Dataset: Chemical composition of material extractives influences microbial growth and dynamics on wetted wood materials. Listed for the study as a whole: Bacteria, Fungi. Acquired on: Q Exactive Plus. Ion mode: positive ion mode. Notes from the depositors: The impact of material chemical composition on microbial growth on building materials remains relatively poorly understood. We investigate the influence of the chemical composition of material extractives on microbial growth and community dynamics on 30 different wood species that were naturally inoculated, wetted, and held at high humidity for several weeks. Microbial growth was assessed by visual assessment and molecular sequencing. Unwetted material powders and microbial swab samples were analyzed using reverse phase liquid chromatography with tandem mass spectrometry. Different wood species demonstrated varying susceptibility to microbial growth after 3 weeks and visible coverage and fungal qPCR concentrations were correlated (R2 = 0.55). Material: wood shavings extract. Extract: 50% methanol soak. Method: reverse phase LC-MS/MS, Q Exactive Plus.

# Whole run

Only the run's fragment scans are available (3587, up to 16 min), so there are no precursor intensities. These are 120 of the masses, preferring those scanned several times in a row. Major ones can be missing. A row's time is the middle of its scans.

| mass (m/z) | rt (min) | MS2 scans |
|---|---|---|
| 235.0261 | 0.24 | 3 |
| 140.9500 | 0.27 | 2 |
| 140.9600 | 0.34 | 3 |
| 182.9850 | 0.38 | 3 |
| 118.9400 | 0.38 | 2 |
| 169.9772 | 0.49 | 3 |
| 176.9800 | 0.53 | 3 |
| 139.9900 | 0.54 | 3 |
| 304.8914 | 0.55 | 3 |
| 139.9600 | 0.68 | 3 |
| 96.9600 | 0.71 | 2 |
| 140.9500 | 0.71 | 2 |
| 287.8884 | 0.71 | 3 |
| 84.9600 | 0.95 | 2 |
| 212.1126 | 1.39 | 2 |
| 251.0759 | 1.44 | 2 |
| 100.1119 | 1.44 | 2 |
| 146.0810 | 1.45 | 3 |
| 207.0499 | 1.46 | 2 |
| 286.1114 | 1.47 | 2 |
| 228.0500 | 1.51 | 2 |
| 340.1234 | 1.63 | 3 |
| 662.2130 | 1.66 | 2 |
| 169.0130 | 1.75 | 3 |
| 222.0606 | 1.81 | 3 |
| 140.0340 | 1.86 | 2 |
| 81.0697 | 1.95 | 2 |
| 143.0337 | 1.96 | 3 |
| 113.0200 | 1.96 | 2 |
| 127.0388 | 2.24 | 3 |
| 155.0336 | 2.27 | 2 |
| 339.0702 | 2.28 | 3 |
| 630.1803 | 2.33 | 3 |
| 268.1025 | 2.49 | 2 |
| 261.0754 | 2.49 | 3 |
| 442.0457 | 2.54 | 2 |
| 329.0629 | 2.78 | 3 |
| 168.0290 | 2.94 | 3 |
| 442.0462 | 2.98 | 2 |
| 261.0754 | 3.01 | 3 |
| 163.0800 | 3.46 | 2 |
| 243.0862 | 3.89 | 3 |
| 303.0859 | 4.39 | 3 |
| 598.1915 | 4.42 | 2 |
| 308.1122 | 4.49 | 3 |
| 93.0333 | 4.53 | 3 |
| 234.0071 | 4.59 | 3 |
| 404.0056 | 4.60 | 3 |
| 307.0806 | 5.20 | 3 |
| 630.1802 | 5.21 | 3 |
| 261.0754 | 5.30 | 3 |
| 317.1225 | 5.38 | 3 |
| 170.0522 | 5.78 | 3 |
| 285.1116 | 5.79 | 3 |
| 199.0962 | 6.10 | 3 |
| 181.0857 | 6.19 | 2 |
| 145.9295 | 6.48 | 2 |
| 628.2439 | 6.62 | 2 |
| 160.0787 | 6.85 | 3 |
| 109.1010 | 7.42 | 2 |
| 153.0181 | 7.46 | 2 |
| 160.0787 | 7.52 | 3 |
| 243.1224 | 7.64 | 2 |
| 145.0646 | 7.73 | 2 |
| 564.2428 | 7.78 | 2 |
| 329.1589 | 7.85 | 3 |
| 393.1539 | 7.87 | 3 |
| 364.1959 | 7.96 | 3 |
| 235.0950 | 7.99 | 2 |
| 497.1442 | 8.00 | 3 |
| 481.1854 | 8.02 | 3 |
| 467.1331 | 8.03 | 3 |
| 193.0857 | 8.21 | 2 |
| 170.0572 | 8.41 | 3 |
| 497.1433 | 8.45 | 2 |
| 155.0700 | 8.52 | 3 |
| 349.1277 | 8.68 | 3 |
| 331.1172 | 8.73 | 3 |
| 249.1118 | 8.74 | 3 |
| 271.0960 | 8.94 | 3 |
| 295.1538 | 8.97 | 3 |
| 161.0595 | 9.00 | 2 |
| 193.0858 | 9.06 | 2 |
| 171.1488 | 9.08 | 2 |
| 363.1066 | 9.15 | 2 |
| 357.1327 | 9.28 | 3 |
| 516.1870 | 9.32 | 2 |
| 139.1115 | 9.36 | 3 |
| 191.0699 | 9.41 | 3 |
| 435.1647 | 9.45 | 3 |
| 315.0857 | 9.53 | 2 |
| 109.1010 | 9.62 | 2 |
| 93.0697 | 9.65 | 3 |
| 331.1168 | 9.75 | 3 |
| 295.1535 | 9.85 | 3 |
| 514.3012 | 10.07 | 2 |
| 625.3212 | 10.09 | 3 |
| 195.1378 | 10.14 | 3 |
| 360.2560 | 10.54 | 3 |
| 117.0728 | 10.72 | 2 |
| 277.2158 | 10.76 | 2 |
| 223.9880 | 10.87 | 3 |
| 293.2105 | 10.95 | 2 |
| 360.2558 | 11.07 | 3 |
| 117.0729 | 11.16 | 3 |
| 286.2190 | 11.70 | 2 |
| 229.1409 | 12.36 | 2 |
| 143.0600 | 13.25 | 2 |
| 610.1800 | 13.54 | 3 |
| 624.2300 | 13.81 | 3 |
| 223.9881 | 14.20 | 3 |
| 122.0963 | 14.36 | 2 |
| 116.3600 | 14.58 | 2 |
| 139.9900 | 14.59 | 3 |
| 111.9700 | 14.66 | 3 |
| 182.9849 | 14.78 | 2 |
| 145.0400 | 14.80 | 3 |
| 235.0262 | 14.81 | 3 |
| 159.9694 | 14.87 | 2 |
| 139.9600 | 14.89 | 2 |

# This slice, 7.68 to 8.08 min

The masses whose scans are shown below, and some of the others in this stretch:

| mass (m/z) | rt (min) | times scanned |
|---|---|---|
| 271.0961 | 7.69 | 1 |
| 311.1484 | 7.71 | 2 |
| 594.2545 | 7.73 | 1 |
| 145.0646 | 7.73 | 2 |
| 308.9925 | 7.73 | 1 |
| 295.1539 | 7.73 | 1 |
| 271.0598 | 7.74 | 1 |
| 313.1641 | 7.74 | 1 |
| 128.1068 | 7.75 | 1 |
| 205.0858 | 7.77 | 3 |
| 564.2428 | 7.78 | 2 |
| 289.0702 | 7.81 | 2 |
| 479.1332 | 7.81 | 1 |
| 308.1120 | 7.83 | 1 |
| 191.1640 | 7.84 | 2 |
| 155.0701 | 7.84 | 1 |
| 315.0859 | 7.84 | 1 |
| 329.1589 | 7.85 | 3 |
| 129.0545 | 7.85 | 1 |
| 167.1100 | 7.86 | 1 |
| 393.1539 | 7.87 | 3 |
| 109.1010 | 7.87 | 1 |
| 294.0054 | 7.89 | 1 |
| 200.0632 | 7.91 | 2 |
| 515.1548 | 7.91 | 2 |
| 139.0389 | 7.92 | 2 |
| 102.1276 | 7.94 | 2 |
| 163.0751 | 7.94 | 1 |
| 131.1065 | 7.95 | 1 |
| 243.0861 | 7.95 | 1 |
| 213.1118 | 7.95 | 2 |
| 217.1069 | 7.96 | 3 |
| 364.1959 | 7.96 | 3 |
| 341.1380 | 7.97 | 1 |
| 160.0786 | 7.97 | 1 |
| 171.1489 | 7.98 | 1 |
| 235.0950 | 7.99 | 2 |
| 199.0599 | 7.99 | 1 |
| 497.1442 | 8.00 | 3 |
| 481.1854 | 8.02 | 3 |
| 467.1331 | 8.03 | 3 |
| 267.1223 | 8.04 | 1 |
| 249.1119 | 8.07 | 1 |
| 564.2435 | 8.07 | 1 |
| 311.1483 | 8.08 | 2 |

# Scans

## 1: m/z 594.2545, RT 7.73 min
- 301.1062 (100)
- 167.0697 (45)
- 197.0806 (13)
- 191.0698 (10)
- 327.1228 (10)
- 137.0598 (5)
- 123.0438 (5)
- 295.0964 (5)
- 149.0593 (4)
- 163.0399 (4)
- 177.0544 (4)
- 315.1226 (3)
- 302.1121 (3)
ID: Ion C29H40NO12+, likely [M+NH4]+ of C29H36O12; structure open.
Peaks:
  123.0438: C7H7O2+
  137.0598: C8H9O2+
  167.0697: C9H11O3+
  191.0698: C11H11O3+
  197.0806: C10H13O4+
  295.0964: C18H15O4+
  301.1062: C17H17O5+
  327.1228: C19H19O5+

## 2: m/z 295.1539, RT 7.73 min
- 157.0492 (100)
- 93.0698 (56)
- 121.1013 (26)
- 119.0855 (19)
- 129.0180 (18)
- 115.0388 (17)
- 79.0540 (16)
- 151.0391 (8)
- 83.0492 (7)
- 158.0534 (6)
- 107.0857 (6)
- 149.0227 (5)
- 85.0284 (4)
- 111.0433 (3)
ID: Ion C16H23O5+, likely [M+H]+ of C16H22O5; structure open.
Peaks:
  79.0540: C6H7+
  83.0492: C5H7O+
  85.0284: C4H5O2+
  93.0698: C7H9+
  107.0857: C8H11+
  115.0388: C5H7O3+
  119.0855: C9H11+
  121.1013: C9H13+
  129.0180: C5H5O4+
  149.0227: C8H5O3+
  151.0391: C8H7O3+
  157.0492: C7H9O4+

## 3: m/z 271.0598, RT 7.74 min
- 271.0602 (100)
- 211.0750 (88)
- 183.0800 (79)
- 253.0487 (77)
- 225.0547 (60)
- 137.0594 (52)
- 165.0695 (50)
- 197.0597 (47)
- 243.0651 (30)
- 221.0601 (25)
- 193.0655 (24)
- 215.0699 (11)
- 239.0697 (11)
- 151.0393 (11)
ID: Ion formula C15H11O5+; adduct and structure open.
Peaks:
  151.0393: C8H7O3+
  165.0695: C13H9+
  183.0800: C13H11O+ (loss of C2O4)
  193.0655: C14H9O+ (loss of CH2O4)
  197.0597: C13H9O2+ (loss of C2H2O3)
  215.0699: C13H11O3+ (loss of C2O2)
  225.0547: C14H9O3+ (loss of CH2O2)
  243.0651: C14H11O4+ (loss of CO)
  253.0487: C15H9O4+ (loss of H2O)
  271.0602: C15H11O5+ precursor

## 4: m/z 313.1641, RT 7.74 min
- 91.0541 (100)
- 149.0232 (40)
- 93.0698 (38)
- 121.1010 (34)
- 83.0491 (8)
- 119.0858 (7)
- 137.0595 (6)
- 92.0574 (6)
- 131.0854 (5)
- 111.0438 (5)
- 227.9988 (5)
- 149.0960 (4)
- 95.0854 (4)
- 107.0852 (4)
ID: Ion C16H25O6+, likely [M+H]+ of C16H24O6; structure open.
Peaks:
  83.0491: C5H7O+
  91.0541: C7H7+
  93.0698: C7H9+
  111.0438: C6H7O2+
  119.0858: C9H11+
  121.1010: C9H13+
  131.0854: C10H11+
  137.0595: C8H9O2+
  149.0232: C8H5O3+
  149.0960: C10H13O+

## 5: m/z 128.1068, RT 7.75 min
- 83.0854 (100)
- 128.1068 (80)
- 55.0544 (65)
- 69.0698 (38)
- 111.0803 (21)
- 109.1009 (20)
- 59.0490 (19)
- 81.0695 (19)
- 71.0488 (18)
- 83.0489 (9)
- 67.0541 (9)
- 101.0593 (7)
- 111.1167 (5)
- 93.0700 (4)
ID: Ion formula C7H14NO+; adduct and structure open.
Peaks:
  55.0544: C4H7+ (loss of C3H7NO)
  59.0490: C3H7O+ (loss of C4H7N)
  67.0541: C5H7+ (loss of C2H7NO)
  69.0698: C5H9+ (loss of C2H5NO)
  71.0488: C4H7O+ (loss of C3H7N)
  81.0695: C6H9+ (loss of CH5NO)
  83.0489: C5H7O+ (loss of C2H7N)
  83.0854: C6H11+ (loss of CH3NO)
  93.0700: C7H9+ (loss of H2O + NH3)
  111.0803: C7H11O+ (loss of NH3)
  128.1068: C7H14NO+ precursor

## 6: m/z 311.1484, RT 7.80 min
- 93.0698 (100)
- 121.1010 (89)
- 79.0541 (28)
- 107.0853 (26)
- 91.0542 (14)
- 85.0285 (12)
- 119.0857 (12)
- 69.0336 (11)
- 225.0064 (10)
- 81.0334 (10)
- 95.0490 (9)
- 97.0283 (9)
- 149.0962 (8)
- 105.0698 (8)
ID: Ion formula C16H23O6+; adduct and structure open.
Peaks:
  69.0336: C4H5O+
  79.0541: C6H7+
  81.0334: C5H5O+
  85.0285: C4H5O2+
  91.0542: C7H7+
  93.0698: C7H9+
  95.0490: C6H7O+
  97.0283: C5H5O2+
  105.0698: C8H9+
  107.0853: C8H11+
  119.0857: C9H11+
  121.1010: C9H13+
  149.0962: C10H13O+

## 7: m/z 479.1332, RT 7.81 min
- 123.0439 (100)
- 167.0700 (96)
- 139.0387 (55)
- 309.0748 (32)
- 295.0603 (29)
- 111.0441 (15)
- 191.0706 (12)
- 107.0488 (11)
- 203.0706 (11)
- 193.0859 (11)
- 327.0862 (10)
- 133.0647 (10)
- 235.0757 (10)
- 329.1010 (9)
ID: Tentative formulas, best first: C26H23O9+ 0.72. Under C26H23O9+: fragment formulas: 329.1010 C18H17O6+, 327.0862 C18H15O6+, 309.0748 C18H13O5+, 295.0603 C17H11O5+, 235.0757 C16H11O2+, 203.0706 C12H11O3+, 193.0859 C11H13O3+, 191.0706 C11H11O3+, 167.0700 C9H11O3+, 139.0387 C7H7O3+, 133.0647 C9H9O+, 123.0439 C7H7O2+, 111.0441 C6H7O2+, 107.0488 C7H7O+. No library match.

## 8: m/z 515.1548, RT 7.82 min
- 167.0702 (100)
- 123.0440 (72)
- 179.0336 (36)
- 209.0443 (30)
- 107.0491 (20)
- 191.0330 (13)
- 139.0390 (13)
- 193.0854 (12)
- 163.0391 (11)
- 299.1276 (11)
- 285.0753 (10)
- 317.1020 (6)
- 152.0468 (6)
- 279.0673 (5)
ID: Ion C26H27O11+, likely [M+H]+ of C26H26O11; structure open.
Peaks:
  107.0491: C7H7O+
  123.0440: C7H7O2+
  139.0390: C7H7O3+
  163.0391: C9H7O3+
  167.0702: C9H11O3+
  179.0336: C9H7O4+
  191.0330: C10H7O4+
  193.0854: C11H13O3+
  209.0443: C10H9O5+
  285.0753: C16H13O5+
  299.1276: C18H19O4+
  317.1020: C17H17O6+

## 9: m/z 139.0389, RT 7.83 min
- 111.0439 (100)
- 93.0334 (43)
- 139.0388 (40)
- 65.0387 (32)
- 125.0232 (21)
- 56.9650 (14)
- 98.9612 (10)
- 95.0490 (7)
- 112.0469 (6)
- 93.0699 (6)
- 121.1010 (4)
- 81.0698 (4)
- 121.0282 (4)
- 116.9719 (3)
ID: Ion formula C7H7O3+; adduct and structure open.
Peaks:
  65.0387: C5H5+ (loss of C2H2O3)
  93.0334: C6H5O+ (loss of CH2O2)
  95.0490: C6H7O+ (loss of CO2)
  111.0439: C6H7O2+ (loss of CO)
  125.0232: C6H5O3+ (loss of CH2)
  139.0388: C7H7O3+ precursor

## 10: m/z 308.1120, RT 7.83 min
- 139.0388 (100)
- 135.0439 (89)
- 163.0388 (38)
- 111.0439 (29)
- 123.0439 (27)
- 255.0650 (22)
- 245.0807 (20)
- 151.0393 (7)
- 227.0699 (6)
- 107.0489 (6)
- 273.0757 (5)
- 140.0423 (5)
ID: Ion C15H18NO6+, likely [M+NH4]+ of C15H14O6; structure open.
Peaks:
  107.0489: C7H7O+
  111.0439: C6H7O2+
  123.0439: C7H7O2+
  135.0439: C8H7O2+
  139.0388: C7H7O3+
  151.0393: C8H7O3+
  163.0388: C9H7O3+
  227.0699: C14H11O3+
  245.0807: C14H13O4+ (loss of CH5NO2)
  255.0650: C15H11O4+ (loss of 2 H2O + NH3)
  273.0757: C15H13O5+ (loss of H2O + NH3)
Ranked candidates for C15H14O6 [M+NH4]+:
  12% O=C(O)C(Cc1ccc(O)c(O)c1)c1ccc(O)c(O)c1 (in silico)
  3% 3,4,2',4',alpha-Pentahydroxydihydrochalcone, O=C(c1ccc(O)cc1O)C(O)Cc1ccc(O)c(O)c1
  3% 2-(3,4-dihydroxyphenyl)-3,4-dihydro-2H-chromene-3,4,8-triol, Oc1ccc(C2Oc3c(O)cccc3C(O)C2O)cc1O
  82% something else

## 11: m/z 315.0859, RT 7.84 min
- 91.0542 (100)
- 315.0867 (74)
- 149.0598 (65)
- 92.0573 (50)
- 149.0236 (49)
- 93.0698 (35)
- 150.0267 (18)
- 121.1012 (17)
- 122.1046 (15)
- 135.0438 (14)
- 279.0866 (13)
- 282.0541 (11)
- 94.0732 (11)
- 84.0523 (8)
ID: Best ion formula, uncertain: C17H15O6+.
Peaks:
  91.0542: C7H7+
  93.0698: C7H9+
  135.0438: C8H7O2+
  149.0236: C8H5O3+
  149.0598: C9H9O2+
  315.0867: C17H15O6+ precursor

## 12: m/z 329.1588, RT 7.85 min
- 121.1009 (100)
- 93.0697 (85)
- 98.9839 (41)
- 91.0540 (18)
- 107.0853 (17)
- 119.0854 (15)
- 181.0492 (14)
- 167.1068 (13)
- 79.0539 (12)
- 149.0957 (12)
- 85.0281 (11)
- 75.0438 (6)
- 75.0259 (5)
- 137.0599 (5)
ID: Best ion formula, uncertain: C16H25O7+.
Peaks:
  75.0438: C3H7O2+
  79.0539: C6H7+
  85.0281: C4H5O2+
  91.0540: C7H7+
  93.0697: C7H9+
  107.0853: C8H11+
  119.0854: C9H11+
  121.1009: C9H13+
  137.0599: C8H9O2+
  149.0957: C10H13O+
  167.1068: C10H15O2+
  181.0492: C9H9O4+
Ranked candidates for C16H26O8 [M+H-H2O]+:
  11% CC(=CCO)CCC=C(C)C(=O)OC1OC(CO)C(O)C(O)C1O
  89% something else

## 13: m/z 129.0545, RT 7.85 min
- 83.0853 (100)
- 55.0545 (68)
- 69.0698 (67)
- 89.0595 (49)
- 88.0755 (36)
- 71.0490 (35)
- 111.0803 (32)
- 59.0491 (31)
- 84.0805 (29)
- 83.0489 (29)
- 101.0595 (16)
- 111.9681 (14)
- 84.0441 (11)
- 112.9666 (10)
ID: Losses from the precursor: CO to 101.0595, CH2O2 to 83.0489, C2H2O3 to 55.0545. Low-mass fragments fit 101.0595 C5H9O2+, 89.0595 C4H9O2+, 84.0441 C4H6NO+, 83.0489 C5H7O+, 71.0490 C4H7O+, 69.0698 C5H9+, 59.0491 C3H7O+, 55.0545 C4H7+. No confident formula. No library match.

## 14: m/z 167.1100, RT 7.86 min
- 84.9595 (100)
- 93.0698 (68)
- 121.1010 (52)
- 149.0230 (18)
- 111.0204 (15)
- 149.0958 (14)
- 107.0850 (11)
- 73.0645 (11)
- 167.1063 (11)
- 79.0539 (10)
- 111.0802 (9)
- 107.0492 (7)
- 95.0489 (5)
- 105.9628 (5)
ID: No confident formula. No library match.

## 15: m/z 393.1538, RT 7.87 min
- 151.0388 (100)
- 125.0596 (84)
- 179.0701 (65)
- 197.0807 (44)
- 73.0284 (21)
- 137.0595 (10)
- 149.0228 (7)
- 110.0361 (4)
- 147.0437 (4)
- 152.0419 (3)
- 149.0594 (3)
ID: Ion formula C20H25O8+; adduct and structure open. Likely class: Organooxygen compounds.
Peaks:
  73.0284: C3H5O2+
  125.0596: C7H9O2+
  137.0595: C8H9O2+
  149.0228: C8H5O3+
  151.0388: C8H7O3+
  179.0701: C10H11O3+
  197.0807: C10H13O4+

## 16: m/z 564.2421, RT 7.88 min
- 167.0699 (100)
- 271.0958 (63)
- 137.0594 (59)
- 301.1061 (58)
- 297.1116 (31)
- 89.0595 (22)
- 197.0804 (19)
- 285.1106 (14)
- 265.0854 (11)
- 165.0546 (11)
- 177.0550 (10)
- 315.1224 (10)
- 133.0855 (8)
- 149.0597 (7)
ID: Ion C28H38NO11+, likely [M+NH4]+ of C28H34O11; structure open.
Peaks:
  89.0595: C4H9O2+
  133.0855: C6H13O3+
  137.0594: C8H9O2+
  149.0597: C9H9O2+
  165.0546: C9H9O3+
  167.0699: C9H11O3+
  177.0550: C10H9O3+
  197.0804: C10H13O4+
  265.0854: C17H13O3+
  271.0958: C16H15O4+
  285.1106: C17H17O4+
  297.1116: C18H17O4+
  301.1061: C17H17O5+
  315.1224: C18H19O5+

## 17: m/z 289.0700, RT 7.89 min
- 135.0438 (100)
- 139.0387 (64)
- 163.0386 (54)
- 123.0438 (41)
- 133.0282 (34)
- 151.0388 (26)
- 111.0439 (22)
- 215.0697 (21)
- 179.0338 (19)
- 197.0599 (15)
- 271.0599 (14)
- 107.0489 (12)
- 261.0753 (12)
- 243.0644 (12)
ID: Ion C15H13O6+, likely [M+H]+ of C15H12O6; structure open.
Peaks:
  107.0489: C7H7O+
  111.0439: C6H7O2+
  123.0438: C7H7O2+
  133.0282: C8H5O2+
  135.0438: C8H7O2+
  139.0387: C7H7O3+
  151.0388: C8H7O3+
  163.0386: C9H7O3+
  179.0338: C9H7O4+
  197.0599: C13H9O2+ (loss of C2H4O4)
  215.0697: C13H11O3+ (loss of C2H2O3)
  243.0644: C14H11O4+ (loss of CH2O2)
  261.0753: C14H13O5+ (loss of CO)
  271.0599: C15H11O5+ (loss of H2O)
Ranked candidates for C15H12O6 [M+H]+:
  6% O=C1c2cc(O)c(O)cc2OCC1c1ccc(O)c(O)c1 (in silico)
  5% O=C1c2ccc(O)cc2OCC1c1cc(O)c(O)c(O)c1
  3% O=C1c2cc(O)cc(O)c2OCC1c1ccc(O)c(O)c1
  86% something else

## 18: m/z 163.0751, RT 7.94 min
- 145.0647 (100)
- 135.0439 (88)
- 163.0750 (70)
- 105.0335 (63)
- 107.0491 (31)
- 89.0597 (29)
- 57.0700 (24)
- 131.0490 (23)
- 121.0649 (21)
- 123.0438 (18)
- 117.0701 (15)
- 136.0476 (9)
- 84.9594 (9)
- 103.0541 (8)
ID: Ion formula C10H11O2+; adduct and structure open.
Peaks:
  103.0541: C8H7+ (loss of C2H4O2)
  105.0335: C7H5O+ (loss of C3H6O)
  107.0491: C7H7O+ (loss of C3H4O)
  117.0701: C9H9+ (loss of CH2O2)
  121.0649: C8H9O+ (loss of C2H2O)
  123.0438: C7H7O2+ (loss of C3H4)
  131.0490: C9H7O+ (loss of CH4O)
  135.0439: C8H7O2+ (loss of C2H4)
  145.0647: C10H9O+ (loss of H2O)
  163.0750: C10H11O2+ precursor

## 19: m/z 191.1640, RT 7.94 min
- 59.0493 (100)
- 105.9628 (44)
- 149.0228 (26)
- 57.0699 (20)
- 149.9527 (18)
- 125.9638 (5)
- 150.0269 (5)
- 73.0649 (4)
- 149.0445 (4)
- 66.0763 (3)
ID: Ion C10H23O3+, likely [M+H]+ of C10H22O3; structure open. Likely class: Organooxygen compounds.
Peaks:
  57.0699: C4H9+
  59.0493: C3H7O+
Ranked candidates for C10H22O3 [M+H]+:
  20% 1-(1-butoxypropan-2-yloxy)propan-2-ol, CCCCOCC(C)OCC(C)O
  4% 2-(2-butoxypropoxy)propan-1-ol, CCCCOC(C)COC(C)CO
  76% something else

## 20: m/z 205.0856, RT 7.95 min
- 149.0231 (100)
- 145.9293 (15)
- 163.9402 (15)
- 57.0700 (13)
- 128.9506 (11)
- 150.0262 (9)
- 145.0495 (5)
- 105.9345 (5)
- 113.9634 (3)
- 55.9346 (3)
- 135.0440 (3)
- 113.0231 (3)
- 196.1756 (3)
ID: [M+H-H2O]+ of C12H14O4; a weak lead is Monobutyl phthalate, CCCCOC(=O)c1ccccc1C(=O)O or something close to it.
Peaks:
  57.0700: C4H9+
  149.0231: C8H5O3+ (loss of C4H8)
Ranked candidates for C12H14O4 [M+H-H2O]+:
  26% Monobutyl phthalate, CCCCOC(=O)c1ccccc1C(=O)O
  74% something else

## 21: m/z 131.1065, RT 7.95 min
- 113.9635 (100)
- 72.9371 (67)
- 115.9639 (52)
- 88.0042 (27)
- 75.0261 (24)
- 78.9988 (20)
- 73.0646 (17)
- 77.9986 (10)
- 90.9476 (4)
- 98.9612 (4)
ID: Ion C7H15O2+, likely [M+H]+ of C7H14O2; structure open. Some main peaks are unassigned, so the spectrum may be mixed.

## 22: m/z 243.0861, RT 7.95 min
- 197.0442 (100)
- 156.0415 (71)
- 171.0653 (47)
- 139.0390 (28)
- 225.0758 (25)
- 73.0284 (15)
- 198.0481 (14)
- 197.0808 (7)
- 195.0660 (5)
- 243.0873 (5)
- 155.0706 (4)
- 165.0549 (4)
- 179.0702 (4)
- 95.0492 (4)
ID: Ion C11H15O6+, likely [M+H]+ of C11H14O6; structure open. Likely class: Organooxygen compounds.
Peaks:
  73.0284: C3H5O2+
  139.0390: C7H7O3+
  155.0706: C8H11O3+ (loss of C3H4O3)
  156.0415: C7H8O4+•
  165.0549: C9H9O3+ (loss of C2H6O3)
  171.0653: C8H11O4+ (loss of C3H4O2)
  197.0442: C9H9O5+ (loss of C2H6O)
  197.0808: C10H13O4+ (loss of CH2O2)
  225.0758: C11H13O5+ (loss of H2O)
  243.0873: C11H15O6+ precursor

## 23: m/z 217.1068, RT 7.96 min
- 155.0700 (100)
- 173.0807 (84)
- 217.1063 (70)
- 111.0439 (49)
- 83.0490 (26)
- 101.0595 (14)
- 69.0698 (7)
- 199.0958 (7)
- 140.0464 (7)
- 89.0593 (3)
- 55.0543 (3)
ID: Ion formula C10H17O5+; adduct and structure open.
Peaks:
  69.0698: C5H9+
  83.0490: C5H7O+
  101.0595: C5H9O2+
  111.0439: C6H7O2+
  155.0700: C8H11O3+ (loss of C2H6O2)
  173.0807: C8H13O4+ (loss of C2H4O)
  199.0958: C10H15O4+ (loss of H2O)
  217.1063: C10H17O5+ precursor

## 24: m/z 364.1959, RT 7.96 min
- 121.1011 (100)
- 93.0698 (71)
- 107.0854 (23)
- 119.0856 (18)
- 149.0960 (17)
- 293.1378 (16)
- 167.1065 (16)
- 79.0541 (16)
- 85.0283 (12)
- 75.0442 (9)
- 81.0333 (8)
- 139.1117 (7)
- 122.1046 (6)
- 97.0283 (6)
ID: [M+NH4]+ of C16H26O8. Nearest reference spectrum [(2S,3R,4S,5S,6R)-3,4,5-trihydroxy-6-(hydroxymethyl)oxan-2-yl] (2E,6E)-8-hydroxy-2,6-dimethylocta-2,6-dienoate, CC(=CCO)CCC=C(C)C(=O)OC1OC(CO)C(O)C(O)C1O; the fit is partial, so an isomer is as likely. Class: Lipids and lipid-like molecules / Prenol lipids.
Peaks:
  75.0442: C3H7O2+
  79.0541: C6H7+
  81.0333: C5H5O+
  85.0283: C4H5O2+
  93.0698: C7H9+
  97.0283: C5H5O2+
  107.0854: C8H11+
  119.0856: C9H11+
  121.1011: C9H13+
  139.1117: C9H15O+
  149.0960: C10H13O+
  167.1065: C10H15O2+

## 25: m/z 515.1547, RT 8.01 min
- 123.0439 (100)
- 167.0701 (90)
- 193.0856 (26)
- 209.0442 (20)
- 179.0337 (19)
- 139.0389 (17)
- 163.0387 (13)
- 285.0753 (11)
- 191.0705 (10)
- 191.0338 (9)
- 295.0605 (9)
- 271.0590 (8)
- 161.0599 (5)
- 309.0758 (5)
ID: Ion C26H27O11+, likely [M+H]+ of C26H26O11; structure open.
Peaks:
  123.0439: C7H7O2+
  139.0389: C7H7O3+
  161.0599: C10H9O2+
  163.0387: C9H7O3+
  167.0701: C9H11O3+
  179.0337: C9H7O4+
  191.0338: C10H7O4+
  191.0705: C11H11O3+
  193.0856: C11H13O3+
  209.0442: C10H9O5+
  271.0590: C15H11O5+
  285.0753: C16H13O5+
  295.0605: C17H11O5+
  309.0758: C18H13O5+

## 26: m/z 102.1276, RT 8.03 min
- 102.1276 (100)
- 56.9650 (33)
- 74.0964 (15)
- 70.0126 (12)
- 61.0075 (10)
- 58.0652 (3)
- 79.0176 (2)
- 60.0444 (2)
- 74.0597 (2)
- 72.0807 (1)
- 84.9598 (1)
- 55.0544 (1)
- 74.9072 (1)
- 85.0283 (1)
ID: Ion formula C6H16N+; adduct and structure open.

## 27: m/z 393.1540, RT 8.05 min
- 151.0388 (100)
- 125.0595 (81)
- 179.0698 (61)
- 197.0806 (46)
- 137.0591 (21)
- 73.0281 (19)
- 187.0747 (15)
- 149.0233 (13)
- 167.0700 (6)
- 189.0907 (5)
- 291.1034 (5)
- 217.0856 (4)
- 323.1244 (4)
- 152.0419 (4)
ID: Ion formula C20H25O8+; adduct and structure open. Likely class: Organooxygen compounds.
Peaks:
  73.0281: C3H5O2+
  125.0595: C7H9O2+
  137.0591: C8H9O2+
  149.0233: C8H5O3+
  151.0388: C8H7O3+
  167.0700: C9H11O3+
  179.0698: C10H11O3+
  187.0747: C12H11O2+
  189.0907: C12H13O2+
  197.0806: C10H13O4+
  217.0856: C13H13O3+

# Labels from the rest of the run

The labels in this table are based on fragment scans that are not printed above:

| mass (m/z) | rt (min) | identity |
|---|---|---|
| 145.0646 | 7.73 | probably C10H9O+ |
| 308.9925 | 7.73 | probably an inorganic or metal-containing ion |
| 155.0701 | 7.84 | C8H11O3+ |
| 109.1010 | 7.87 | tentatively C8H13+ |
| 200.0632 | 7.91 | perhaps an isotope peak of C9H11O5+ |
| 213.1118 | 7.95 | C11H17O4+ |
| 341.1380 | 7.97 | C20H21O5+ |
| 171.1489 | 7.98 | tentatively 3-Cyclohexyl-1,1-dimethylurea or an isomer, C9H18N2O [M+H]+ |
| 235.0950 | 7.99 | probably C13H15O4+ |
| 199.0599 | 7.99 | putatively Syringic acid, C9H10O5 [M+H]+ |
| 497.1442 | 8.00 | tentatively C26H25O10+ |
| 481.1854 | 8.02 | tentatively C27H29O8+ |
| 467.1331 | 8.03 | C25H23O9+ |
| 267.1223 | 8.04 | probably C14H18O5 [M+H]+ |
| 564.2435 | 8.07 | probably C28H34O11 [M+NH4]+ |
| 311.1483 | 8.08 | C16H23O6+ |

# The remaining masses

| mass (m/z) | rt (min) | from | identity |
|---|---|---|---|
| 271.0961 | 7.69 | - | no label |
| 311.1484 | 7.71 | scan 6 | C16H23O6+ |
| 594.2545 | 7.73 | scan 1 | probably C29H36O12 [M+NH4]+ |
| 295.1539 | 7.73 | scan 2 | probably C16H22O5 [M+H]+ |
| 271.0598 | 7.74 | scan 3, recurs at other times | C15H11O5+ (perhaps background, or a peak's tail) |
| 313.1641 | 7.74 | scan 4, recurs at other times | probably C16H24O6 [M+H]+ (perhaps background, or a peak's tail) |
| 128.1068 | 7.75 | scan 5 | C7H14NO+ |
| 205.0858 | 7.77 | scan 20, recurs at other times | tentatively Monobutyl phthalate or an isomer, C12H14O4 [M+H-H2O]+, usually a lab contaminant (perhaps background, or a peak's tail) |
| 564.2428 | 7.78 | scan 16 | probably C28H34O11 [M+NH4]+ |
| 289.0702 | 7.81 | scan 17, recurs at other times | probably C15H12O6 [M+H]+ (perhaps background, or a peak's tail) |
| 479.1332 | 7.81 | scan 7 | no label |
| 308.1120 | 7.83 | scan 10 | probably C15H14O6 [M+NH4]+ |
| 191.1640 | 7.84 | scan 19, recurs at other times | probably C10H22O3 [M+H]+ (perhaps background, or a peak's tail) |
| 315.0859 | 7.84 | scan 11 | tentatively C17H15O6+ |
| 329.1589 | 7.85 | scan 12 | tentatively C16H25O7+ |
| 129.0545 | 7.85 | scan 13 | no label |
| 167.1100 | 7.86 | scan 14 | no label |
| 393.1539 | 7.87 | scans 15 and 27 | C20H25O8+ |
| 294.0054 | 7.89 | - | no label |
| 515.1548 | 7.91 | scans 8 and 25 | probably C26H26O11 [M+H]+ |
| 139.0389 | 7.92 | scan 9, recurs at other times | C7H7O3+ (perhaps background, or a peak's tail) |
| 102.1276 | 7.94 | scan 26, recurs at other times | probably C6H16N+ (perhaps background, or a peak's tail) |
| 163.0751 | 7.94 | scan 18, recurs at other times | C10H11O2+ (perhaps background, or a peak's tail) |
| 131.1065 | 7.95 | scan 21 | probably C7H14O2 [M+H]+ (the spectrum may be mixed) |
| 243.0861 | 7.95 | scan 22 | probably C11H14O6 [M+H]+ |
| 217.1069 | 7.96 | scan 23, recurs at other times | C10H17O5+ (perhaps background, or a peak's tail) |
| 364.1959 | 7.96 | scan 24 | tentatively [(2S,3R,4S,5S,6R)-3,4,5-trihydroxy-6-(hydroxymethyl)oxan-2-yl] (2E,6E)-8-hydroxy-2,6-dimethylocta-2,6-dienoate or an isomer, C16H26O8 [M+NH4]+ |
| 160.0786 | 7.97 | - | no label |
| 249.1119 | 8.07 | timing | probably [M+H-H2O]+ of the molecule that gives 267.1223 (C14H18O5) |

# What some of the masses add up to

- At 8.04 min, 2 masses probably come from one molecule, C14H18O5: 267.1223 [M+H]+ and 249.1119 [M+H-H2O]+.